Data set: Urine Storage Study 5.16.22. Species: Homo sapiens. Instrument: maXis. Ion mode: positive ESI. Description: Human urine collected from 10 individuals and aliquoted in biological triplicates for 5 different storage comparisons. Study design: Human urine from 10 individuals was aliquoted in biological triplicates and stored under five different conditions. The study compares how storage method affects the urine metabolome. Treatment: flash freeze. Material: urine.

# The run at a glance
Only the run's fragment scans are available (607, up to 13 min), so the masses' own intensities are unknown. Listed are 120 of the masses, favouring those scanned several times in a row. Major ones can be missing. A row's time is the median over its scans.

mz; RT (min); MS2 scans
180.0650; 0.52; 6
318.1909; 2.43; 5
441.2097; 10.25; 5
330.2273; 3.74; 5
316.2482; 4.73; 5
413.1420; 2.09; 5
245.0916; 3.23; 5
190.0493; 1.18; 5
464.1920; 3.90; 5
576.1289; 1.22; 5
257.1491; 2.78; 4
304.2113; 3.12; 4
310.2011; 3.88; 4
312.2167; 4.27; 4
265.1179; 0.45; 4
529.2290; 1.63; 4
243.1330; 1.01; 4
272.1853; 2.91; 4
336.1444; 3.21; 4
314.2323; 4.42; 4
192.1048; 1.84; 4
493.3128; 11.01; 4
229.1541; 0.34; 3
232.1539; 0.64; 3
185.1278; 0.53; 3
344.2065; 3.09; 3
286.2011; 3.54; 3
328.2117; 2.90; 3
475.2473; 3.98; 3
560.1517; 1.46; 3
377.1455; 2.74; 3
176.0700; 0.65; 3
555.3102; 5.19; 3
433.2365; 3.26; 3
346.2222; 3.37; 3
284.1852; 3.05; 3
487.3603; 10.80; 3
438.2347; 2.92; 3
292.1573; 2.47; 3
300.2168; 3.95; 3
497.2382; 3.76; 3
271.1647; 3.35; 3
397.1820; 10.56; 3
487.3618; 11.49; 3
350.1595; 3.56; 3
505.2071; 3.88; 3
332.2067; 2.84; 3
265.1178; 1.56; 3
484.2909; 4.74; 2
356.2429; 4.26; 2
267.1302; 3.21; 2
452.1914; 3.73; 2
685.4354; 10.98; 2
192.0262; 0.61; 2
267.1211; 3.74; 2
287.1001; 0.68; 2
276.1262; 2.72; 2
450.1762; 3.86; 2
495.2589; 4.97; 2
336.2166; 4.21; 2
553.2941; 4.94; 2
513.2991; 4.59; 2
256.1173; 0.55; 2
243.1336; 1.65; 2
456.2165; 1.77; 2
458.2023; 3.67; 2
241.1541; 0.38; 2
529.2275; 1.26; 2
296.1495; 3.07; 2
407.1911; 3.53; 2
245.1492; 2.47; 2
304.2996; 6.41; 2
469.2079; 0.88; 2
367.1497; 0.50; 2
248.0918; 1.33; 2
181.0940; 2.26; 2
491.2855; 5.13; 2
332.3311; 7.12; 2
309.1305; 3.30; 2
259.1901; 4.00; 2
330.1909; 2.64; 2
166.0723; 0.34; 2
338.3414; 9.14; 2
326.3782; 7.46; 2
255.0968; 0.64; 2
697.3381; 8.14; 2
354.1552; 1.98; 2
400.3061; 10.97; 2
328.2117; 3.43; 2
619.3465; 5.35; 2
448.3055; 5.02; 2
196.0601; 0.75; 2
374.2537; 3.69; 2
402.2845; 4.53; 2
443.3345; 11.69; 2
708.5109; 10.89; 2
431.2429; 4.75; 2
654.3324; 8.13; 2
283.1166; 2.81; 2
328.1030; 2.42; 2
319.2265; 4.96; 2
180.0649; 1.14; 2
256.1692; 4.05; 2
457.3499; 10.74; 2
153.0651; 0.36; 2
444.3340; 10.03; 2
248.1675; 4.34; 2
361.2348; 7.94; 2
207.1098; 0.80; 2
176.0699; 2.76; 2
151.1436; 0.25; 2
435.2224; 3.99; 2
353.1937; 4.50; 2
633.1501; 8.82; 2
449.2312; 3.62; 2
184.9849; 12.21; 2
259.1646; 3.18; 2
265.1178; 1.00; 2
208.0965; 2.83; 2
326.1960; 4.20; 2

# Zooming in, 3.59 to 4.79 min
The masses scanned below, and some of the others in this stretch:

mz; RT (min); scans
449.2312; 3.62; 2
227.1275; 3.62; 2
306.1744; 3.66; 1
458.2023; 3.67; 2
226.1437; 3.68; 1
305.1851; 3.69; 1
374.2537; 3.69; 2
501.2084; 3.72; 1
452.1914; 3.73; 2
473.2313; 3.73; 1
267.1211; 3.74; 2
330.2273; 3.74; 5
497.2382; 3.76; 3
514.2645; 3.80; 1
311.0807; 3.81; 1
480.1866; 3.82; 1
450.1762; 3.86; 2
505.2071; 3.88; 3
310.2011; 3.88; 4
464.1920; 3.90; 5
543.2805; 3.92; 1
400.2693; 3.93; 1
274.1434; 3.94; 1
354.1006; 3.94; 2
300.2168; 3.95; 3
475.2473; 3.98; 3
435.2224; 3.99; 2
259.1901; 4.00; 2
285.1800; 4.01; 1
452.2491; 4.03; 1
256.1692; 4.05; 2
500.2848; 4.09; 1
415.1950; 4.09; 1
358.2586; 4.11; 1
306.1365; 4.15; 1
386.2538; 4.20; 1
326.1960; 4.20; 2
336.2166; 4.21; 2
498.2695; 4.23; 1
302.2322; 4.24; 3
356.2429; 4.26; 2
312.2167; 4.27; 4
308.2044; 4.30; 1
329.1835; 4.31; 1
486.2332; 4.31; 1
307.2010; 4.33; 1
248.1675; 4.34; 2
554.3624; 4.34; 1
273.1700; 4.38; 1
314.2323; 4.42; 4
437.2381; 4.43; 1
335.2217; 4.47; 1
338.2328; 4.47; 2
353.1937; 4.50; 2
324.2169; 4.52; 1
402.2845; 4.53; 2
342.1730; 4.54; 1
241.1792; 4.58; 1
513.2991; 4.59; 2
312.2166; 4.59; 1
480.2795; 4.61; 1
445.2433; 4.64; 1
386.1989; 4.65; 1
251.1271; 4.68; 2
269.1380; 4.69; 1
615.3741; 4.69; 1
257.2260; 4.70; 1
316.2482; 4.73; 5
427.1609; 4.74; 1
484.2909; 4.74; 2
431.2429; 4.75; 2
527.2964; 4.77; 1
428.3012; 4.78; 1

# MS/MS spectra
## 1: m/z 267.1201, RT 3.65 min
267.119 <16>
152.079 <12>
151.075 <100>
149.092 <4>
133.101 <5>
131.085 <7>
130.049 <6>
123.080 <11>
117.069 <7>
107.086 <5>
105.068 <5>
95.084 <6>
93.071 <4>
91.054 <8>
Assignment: C12H20NaO5+; most likely C12H20O5 as [M+Na]+. No structure assigned. This ion alone may not settle the call.

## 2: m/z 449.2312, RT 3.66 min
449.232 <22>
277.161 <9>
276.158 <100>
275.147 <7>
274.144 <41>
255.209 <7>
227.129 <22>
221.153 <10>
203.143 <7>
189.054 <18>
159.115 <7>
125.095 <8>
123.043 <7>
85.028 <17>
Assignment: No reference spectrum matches. No formula scored well. Fragments with one fitting formula: 159.115 C12H15+, 85.028 C4H5O2+.

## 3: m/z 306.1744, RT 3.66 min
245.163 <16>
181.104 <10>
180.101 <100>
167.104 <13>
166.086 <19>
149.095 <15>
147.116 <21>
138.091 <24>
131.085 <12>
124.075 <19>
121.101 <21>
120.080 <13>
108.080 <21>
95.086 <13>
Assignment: Best ion formula, uncertain: C14H28NO4S+. A better scan would help confirm this.

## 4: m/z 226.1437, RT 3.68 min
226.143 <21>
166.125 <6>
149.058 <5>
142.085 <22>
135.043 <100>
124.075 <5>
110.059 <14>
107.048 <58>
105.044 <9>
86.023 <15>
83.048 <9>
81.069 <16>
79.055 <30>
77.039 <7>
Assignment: The ion is C12H20NO3+.

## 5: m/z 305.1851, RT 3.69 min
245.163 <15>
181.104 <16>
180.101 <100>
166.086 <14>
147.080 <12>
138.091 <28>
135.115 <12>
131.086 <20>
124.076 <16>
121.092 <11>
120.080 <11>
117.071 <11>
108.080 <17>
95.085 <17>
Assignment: The ion is C17H25N2O3+. A better scan would help confirm this.

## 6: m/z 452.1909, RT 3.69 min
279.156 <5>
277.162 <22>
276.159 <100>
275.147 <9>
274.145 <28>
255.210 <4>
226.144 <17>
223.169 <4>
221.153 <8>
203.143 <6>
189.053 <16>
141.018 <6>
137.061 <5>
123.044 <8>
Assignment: Best ion formula, uncertain: C22H30NO9+. A better scan would help confirm this.

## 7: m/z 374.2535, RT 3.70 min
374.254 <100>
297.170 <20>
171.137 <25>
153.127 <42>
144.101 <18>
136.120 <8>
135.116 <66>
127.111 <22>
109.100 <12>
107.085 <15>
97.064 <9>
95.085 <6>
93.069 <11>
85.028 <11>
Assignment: C19H36NO6+; most likely C19H35NO6 as [M+H]+. No structure assigned.
Possible structures for C19H35NO6 [M+H]+ (probability):
CCCCCC(O)C1CCC(CC(=O)OC(CC(=O)[O-])C[N+](C)(C)C)O1 (in silico): 0.12
not listed: 0.88

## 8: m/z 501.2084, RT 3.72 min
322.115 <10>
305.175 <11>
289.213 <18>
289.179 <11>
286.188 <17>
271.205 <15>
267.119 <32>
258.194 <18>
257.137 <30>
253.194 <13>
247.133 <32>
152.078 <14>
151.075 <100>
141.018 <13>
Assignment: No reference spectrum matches. No formula scored well. Fragments with one fitting formula: 141.018 C6H5O4+.

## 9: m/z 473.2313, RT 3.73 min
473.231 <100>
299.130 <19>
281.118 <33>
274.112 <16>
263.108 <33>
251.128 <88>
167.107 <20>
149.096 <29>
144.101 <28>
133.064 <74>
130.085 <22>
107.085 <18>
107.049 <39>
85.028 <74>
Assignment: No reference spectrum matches. No formula scored well. Fragments with one fitting formula: 149.096 C10H13O+, 144.101 C7H14NO2+, 107.085 C8H11+, 85.028 C4H5O2+.

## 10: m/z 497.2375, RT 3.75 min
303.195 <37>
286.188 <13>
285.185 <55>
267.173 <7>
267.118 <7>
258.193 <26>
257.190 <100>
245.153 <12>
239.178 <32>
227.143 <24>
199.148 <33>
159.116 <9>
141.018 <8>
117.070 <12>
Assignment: Assigned product ions: 303.195 C19H27O3+, 257.190 C18H25O+, 199.148 C15H19+. C25H37O10+; most likely C25H36O10 as [M+H]+. No structure assigned.

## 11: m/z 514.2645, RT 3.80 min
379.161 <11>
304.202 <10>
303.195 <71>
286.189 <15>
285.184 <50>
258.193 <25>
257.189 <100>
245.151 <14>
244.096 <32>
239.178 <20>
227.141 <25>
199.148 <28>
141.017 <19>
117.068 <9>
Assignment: Elutes with scan 10, and the two masses fit one molecule, C25H36O10, as [M+H]+ there and [M+NH4]+ here. The ion is then C25H40NO10+.

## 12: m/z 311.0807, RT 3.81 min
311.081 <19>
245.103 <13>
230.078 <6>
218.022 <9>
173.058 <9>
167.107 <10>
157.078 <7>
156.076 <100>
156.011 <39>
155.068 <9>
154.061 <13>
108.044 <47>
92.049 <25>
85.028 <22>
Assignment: Likely Sulfadimethoxine, COc1cc(NS(=O)(=O)c2ccc(N)cc2)nc(OC)n1 (C12H14N4O4S, [M+H]+).
Possible structures for C12H14N4O4S [M+H]+ (probability):
Sulfadimethoxine, COc1cc(NS(=O)(=O)c2ccc(N)cc2)nc(OC)n1: 0.76
sulphamoprine, COc1cc(OC)nc(NS(=O)(=O)c2ccc(N)cc2)n1: 0.09
Sulfadoxine, COc1ncnc(NS(=O)(=O)c2ccc(N)cc2)c1OC: 0.05
not listed: 0.10

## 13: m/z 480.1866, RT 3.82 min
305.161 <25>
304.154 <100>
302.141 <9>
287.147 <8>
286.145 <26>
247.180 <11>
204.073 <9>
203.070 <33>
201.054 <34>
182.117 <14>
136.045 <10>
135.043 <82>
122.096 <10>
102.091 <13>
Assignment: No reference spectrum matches. No formula scored well. Mass differences fit C6H8O6 to 304.154. Fragments with one fitting formula: 122.096 C8H12N+, 102.091 C5H12NO+.

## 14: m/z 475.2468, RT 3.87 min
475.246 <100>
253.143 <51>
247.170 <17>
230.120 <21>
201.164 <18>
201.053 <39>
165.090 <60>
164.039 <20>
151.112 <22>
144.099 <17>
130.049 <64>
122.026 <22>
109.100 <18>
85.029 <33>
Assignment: C22H39N2O7S+; most likely C22H38N2O7S as [M+H]+. No structure assigned. A better scan would help confirm this.
Possible structures for C22H38N2O7S [M+H]+ (probability):
CCCCCC=CC(CC(=O)OC(CC(=O)[O-])C[N+](C)(C)C)SCC(NC(C)=O)C(=O)O (in silico): 0.11
not listed: 0.89

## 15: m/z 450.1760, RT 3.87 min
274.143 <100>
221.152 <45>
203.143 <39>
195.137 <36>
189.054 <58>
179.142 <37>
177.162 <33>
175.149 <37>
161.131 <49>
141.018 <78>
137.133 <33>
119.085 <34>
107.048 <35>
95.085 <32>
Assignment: C22H28NO9+; most likely C22H27NO9 as [M+H]+. No structure assigned. A better scan would help confirm this.
Possible structures for C22H27NO9 [M+H]+ (probability):
O=C(O)C1OC(Oc2cc(C=CC=CC(=O)N3CCCCC3)ccc2O)C(O)C(O)C1O: 0.17
O=C(O)C1OC(Oc2ccc(C=CC=CC(=O)N3CCCCC3)cc2O)C(O)C(O)C1O (in silico): 0.06
not listed: 0.77

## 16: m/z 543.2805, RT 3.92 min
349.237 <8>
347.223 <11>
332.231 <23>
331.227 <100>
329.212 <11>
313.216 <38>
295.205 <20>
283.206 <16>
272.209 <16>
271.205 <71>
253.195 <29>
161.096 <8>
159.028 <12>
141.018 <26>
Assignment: Fragments: 331.227 C21H31O3+, 313.216 C21H29O2+, 271.205 C19H27O+. C27H43O11+; most likely C27H42O11 as [M+H]+. No structure assigned. Likely class: Steroids and steroid derivatives.
Possible structures for C27H42O11 [M+H]+ (probability):
CC12CCC(OC3OC(C(=O)O)C(O)C(O)C3O)CC1CCC1C2C(=O)CC2(C)C1CCC2(O)C(O)CO: 0.23
Cortolone-3-glucuronide, CC12CC(OC3OC(C(=O)O)C(O)C(O)C3O)CCC1CCC1C2C(=O)CC2(C)C1CCC2(O)C(O)CO: 0.13
CC12CCC(O)CC1CCC1C2C(O)CC2(C)C1CCC2(O)C(=O)COC1OC(C(=O)O)C(O)C(O)C1O: 0.05
not listed: 0.59

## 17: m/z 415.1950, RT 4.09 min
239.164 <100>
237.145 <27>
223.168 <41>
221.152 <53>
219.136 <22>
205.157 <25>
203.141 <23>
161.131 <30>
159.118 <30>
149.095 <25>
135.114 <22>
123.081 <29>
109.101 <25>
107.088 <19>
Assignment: Best ion formula, uncertain: C20H31O9+.

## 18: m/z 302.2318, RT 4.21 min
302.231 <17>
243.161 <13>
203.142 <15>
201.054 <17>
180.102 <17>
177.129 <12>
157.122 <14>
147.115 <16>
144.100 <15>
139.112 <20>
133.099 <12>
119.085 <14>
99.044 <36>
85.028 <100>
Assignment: Best ion formula, uncertain: C16H32NO4+.

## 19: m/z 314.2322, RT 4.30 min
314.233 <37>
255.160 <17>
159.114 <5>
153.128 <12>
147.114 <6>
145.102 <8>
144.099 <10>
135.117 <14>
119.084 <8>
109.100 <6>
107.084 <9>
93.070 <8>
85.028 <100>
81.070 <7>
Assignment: The ion is C17H32NO4+. A better scan would help confirm this.

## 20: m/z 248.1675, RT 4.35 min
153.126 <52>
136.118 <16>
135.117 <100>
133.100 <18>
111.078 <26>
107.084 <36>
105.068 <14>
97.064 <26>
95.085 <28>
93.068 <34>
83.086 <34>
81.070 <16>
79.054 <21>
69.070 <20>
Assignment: Best ion formula, uncertain: C12H26NO2S+. This ion alone may not settle the call.

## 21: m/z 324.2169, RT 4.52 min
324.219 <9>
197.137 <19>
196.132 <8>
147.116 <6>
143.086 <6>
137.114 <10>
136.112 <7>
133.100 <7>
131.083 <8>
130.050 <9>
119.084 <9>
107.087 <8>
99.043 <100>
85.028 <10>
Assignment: Best ion formula, uncertain: C18H30NO4+.

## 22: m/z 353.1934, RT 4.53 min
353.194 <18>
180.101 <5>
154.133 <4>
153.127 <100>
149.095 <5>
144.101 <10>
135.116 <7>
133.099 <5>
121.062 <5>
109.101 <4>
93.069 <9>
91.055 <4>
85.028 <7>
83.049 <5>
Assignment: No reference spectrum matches. No formula scored well. Fragments with one fitting formula: 153.127 C10H17O+, 135.116 C10H15+, 93.069 C7H9+, 85.028 C4H5O2+, 83.049 C5H7O+.

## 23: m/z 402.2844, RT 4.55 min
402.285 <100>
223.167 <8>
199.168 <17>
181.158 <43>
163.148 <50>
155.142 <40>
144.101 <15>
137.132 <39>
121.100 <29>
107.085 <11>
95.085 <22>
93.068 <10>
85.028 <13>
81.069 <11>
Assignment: Fragment formulas: 181.158 C12H21O+, 163.148 C12H19+, 155.142 C10H19O+, 137.132 C10H17+. C21H40NO6+; most likely C21H39NO6 as [M+H]+. No structure assigned.

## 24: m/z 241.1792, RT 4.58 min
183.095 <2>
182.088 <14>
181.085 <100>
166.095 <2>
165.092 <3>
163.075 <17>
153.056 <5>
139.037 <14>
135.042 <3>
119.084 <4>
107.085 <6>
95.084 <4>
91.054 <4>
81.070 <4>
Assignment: Best ion formula, uncertain: C14H25O3+. This spectrum alone may not be enough to confirm it. Much of the strong signal is not assigned to this ion.

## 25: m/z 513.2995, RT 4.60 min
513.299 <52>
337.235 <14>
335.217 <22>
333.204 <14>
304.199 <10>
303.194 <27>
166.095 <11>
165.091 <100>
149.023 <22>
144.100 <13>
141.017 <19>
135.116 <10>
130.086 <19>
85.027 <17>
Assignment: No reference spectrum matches. Formula candidates: C22H45N2O11+, score 0.12. Fragments with one fitting formula: 135.116 C10H15+, 130.086 C6H12NO2+.

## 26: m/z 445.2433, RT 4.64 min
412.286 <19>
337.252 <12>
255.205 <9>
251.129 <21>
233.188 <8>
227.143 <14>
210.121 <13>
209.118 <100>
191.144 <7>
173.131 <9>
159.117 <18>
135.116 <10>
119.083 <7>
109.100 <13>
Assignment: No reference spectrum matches. No formula scored well. Fragments with one fitting formula: 173.131 C13H17+, 159.117 C12H15+, 135.116 C10H15+, 109.100 C8H13+.

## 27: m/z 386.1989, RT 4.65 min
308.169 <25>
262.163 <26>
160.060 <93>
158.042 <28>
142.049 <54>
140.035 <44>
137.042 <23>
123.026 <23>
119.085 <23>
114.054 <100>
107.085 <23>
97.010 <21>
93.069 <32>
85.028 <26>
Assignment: Best ion formula, uncertain: C19H32NO5S+.

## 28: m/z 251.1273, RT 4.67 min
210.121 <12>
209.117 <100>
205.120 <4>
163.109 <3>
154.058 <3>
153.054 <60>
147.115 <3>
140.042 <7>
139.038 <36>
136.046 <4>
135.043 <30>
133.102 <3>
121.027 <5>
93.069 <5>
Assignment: Assigned ions: 209.117 C12H17O3+, 153.054 C8H9O3+, 139.038 C7H7O3+, 135.043 C8H7O2+. C14H19O4+; most likely C14H18O4 as [M+H]+. No structure assigned.

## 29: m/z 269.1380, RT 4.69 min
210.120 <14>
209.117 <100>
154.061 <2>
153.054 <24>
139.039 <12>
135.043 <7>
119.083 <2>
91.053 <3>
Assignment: [M+H]+ of C14H20O5; best candidate, uncertain: CCCCCc1oc(CCC(=O)O)c(C(=O)O)c1C.
Possible structures for C14H20O5 [M+H]+ (probability):
CCCCCc1oc(CCC(=O)O)c(C(=O)O)c1C: 0.52
not listed: 0.48

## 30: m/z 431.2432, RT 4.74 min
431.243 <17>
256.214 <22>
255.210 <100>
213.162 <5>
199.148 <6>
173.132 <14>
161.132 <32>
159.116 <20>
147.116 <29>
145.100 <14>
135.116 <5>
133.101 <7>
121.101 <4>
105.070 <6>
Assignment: Likely Androsterone glucuronide, CC12CCC3C(CCC4CC(OC5OC(C(=O)O)C(O)C(O)C5O)CCC43C)C1CCC2=O or a close isomer (C25H38O8, [M+H-2H2O]+). Likely class: Steroids and steroid derivatives.

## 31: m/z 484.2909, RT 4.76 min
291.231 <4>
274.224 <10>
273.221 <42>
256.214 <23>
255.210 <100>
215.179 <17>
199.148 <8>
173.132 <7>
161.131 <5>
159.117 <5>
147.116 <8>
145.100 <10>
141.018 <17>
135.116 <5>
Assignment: Comes out with scan 30, and together they fit one molecule, C25H38O8, as [M+H-2H2O]+ there and [M+NH4]+ here. Likely Androsterone glucuronide, CC12CCC3C(CCC4CC(OC5OC(C(=O)O)C(O)C(O)C5O)CCC43C)C1CCC2=O or a close isomer (C25H38O8, [M+NH4]+). Likely class: Steroids and steroid derivatives.

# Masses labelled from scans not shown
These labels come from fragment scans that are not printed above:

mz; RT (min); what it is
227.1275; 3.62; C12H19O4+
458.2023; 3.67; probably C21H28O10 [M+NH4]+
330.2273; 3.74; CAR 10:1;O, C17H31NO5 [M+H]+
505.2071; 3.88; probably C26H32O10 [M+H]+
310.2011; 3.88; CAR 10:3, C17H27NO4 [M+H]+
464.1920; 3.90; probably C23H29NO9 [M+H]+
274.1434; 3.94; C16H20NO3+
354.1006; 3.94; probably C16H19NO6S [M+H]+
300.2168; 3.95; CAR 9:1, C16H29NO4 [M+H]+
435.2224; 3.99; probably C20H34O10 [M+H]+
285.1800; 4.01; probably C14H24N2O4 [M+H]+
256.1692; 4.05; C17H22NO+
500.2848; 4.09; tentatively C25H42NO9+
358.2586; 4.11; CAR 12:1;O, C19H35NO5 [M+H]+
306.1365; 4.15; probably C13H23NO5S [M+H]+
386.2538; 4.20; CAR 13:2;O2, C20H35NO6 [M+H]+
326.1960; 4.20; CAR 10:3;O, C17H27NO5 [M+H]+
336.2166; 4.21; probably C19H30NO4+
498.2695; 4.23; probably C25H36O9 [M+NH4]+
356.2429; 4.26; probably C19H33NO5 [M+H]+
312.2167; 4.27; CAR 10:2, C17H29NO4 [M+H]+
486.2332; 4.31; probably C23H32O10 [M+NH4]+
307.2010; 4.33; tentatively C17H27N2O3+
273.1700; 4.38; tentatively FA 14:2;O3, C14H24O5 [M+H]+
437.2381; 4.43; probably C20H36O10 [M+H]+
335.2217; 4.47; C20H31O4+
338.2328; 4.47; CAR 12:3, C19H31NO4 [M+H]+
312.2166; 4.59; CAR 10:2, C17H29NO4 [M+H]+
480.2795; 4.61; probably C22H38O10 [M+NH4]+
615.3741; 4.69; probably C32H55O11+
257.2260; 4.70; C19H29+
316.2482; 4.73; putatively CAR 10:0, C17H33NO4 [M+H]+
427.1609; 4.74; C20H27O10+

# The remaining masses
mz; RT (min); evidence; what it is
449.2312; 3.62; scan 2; not assigned
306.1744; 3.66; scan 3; tentatively C14H28NO4S+
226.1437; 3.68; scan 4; C12H20NO3+
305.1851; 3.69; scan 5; probably C17H25N2O3+
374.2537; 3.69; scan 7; probably C19H35NO6 [M+H]+
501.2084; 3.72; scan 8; not assigned
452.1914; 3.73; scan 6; tentatively C22H30NO9+
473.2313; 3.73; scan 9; not assigned
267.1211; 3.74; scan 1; probably C12H20O5 [M+Na]+
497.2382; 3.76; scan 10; probably C25H36O10 [M+H]+
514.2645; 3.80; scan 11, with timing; probably [M+NH4]+ of the molecule that gives 497.2382 (C25H36O10)
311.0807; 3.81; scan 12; likely Sulfadimethoxine, C12H14N4O4S [M+H]+, often an added standard
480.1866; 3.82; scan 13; not assigned
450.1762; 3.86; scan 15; probably C22H27NO9 [M+H]+
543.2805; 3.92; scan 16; probably C27H42O11 [M+H]+
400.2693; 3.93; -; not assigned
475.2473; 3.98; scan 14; probably C22H38N2O7S [M+H]+
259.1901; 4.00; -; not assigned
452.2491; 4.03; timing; probably [M+NH4]+ of the molecule that gives 435.2224 (C20H34O10)
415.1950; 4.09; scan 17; tentatively C20H31O9+
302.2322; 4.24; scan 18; tentatively C16H32NO4+
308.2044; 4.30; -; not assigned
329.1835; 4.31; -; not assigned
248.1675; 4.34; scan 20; tentatively C12H26NO2S+
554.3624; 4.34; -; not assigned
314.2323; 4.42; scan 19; probably C17H32NO4+
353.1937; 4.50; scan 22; not assigned
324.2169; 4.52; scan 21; tentatively C18H30NO4+
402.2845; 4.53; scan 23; probably C21H39NO6 [M+H]+
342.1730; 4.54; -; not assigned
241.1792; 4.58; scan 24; tentatively C14H25O3+ (the spectrum may be mixed)
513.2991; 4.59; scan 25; not assigned
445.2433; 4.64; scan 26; not assigned
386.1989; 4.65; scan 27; tentatively C19H32NO5S+
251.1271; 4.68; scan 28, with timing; probably [M+H-H2O]+ of the molecule that gives 269.1380 (tentatively CCCCCc1oc(CCC(=O)O)c(C(=O)O)c1C)
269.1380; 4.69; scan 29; tentatively CCCCCc1oc(CCC(=O)O)c(C(=O)O)c1C, C14H20O5 [M+H]+
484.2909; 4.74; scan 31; likely Androsterone glucuronide or an isomer, C25H38O8 [M+NH4]+
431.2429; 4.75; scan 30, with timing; probably [M+H-2H2O]+ of the molecule that gives 484.2909 (likely Androsterone glucuronide or an isomer)
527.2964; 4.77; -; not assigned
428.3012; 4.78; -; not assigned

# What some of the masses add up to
- At 3.76 min, 2 masses probably come from one molecule, C25H36O10: 497.2382 [M+H]+ and 514.2645 [M+NH4]+.
- At 3.99 min, 2 masses probably come from one molecule, C20H34O10: 435.2224 [M+H]+ and 452.2491 [M+NH4]+.
- At 4.69 min, 2 masses probably come from one molecule, tentatively CCCCCc1oc(CCC(=O)O)c(C(=O)O)c1C (C14H20O5): 269.1380 [M+H]+ and 251.1271 [M+H-H2O]+.
- At 4.74 min, 2 masses probably come from one molecule, likely Androsterone glucuronide or an isomer (C25H38O8): 484.2909 [M+NH4]+ and 431.2429 [M+H-2H2O]+.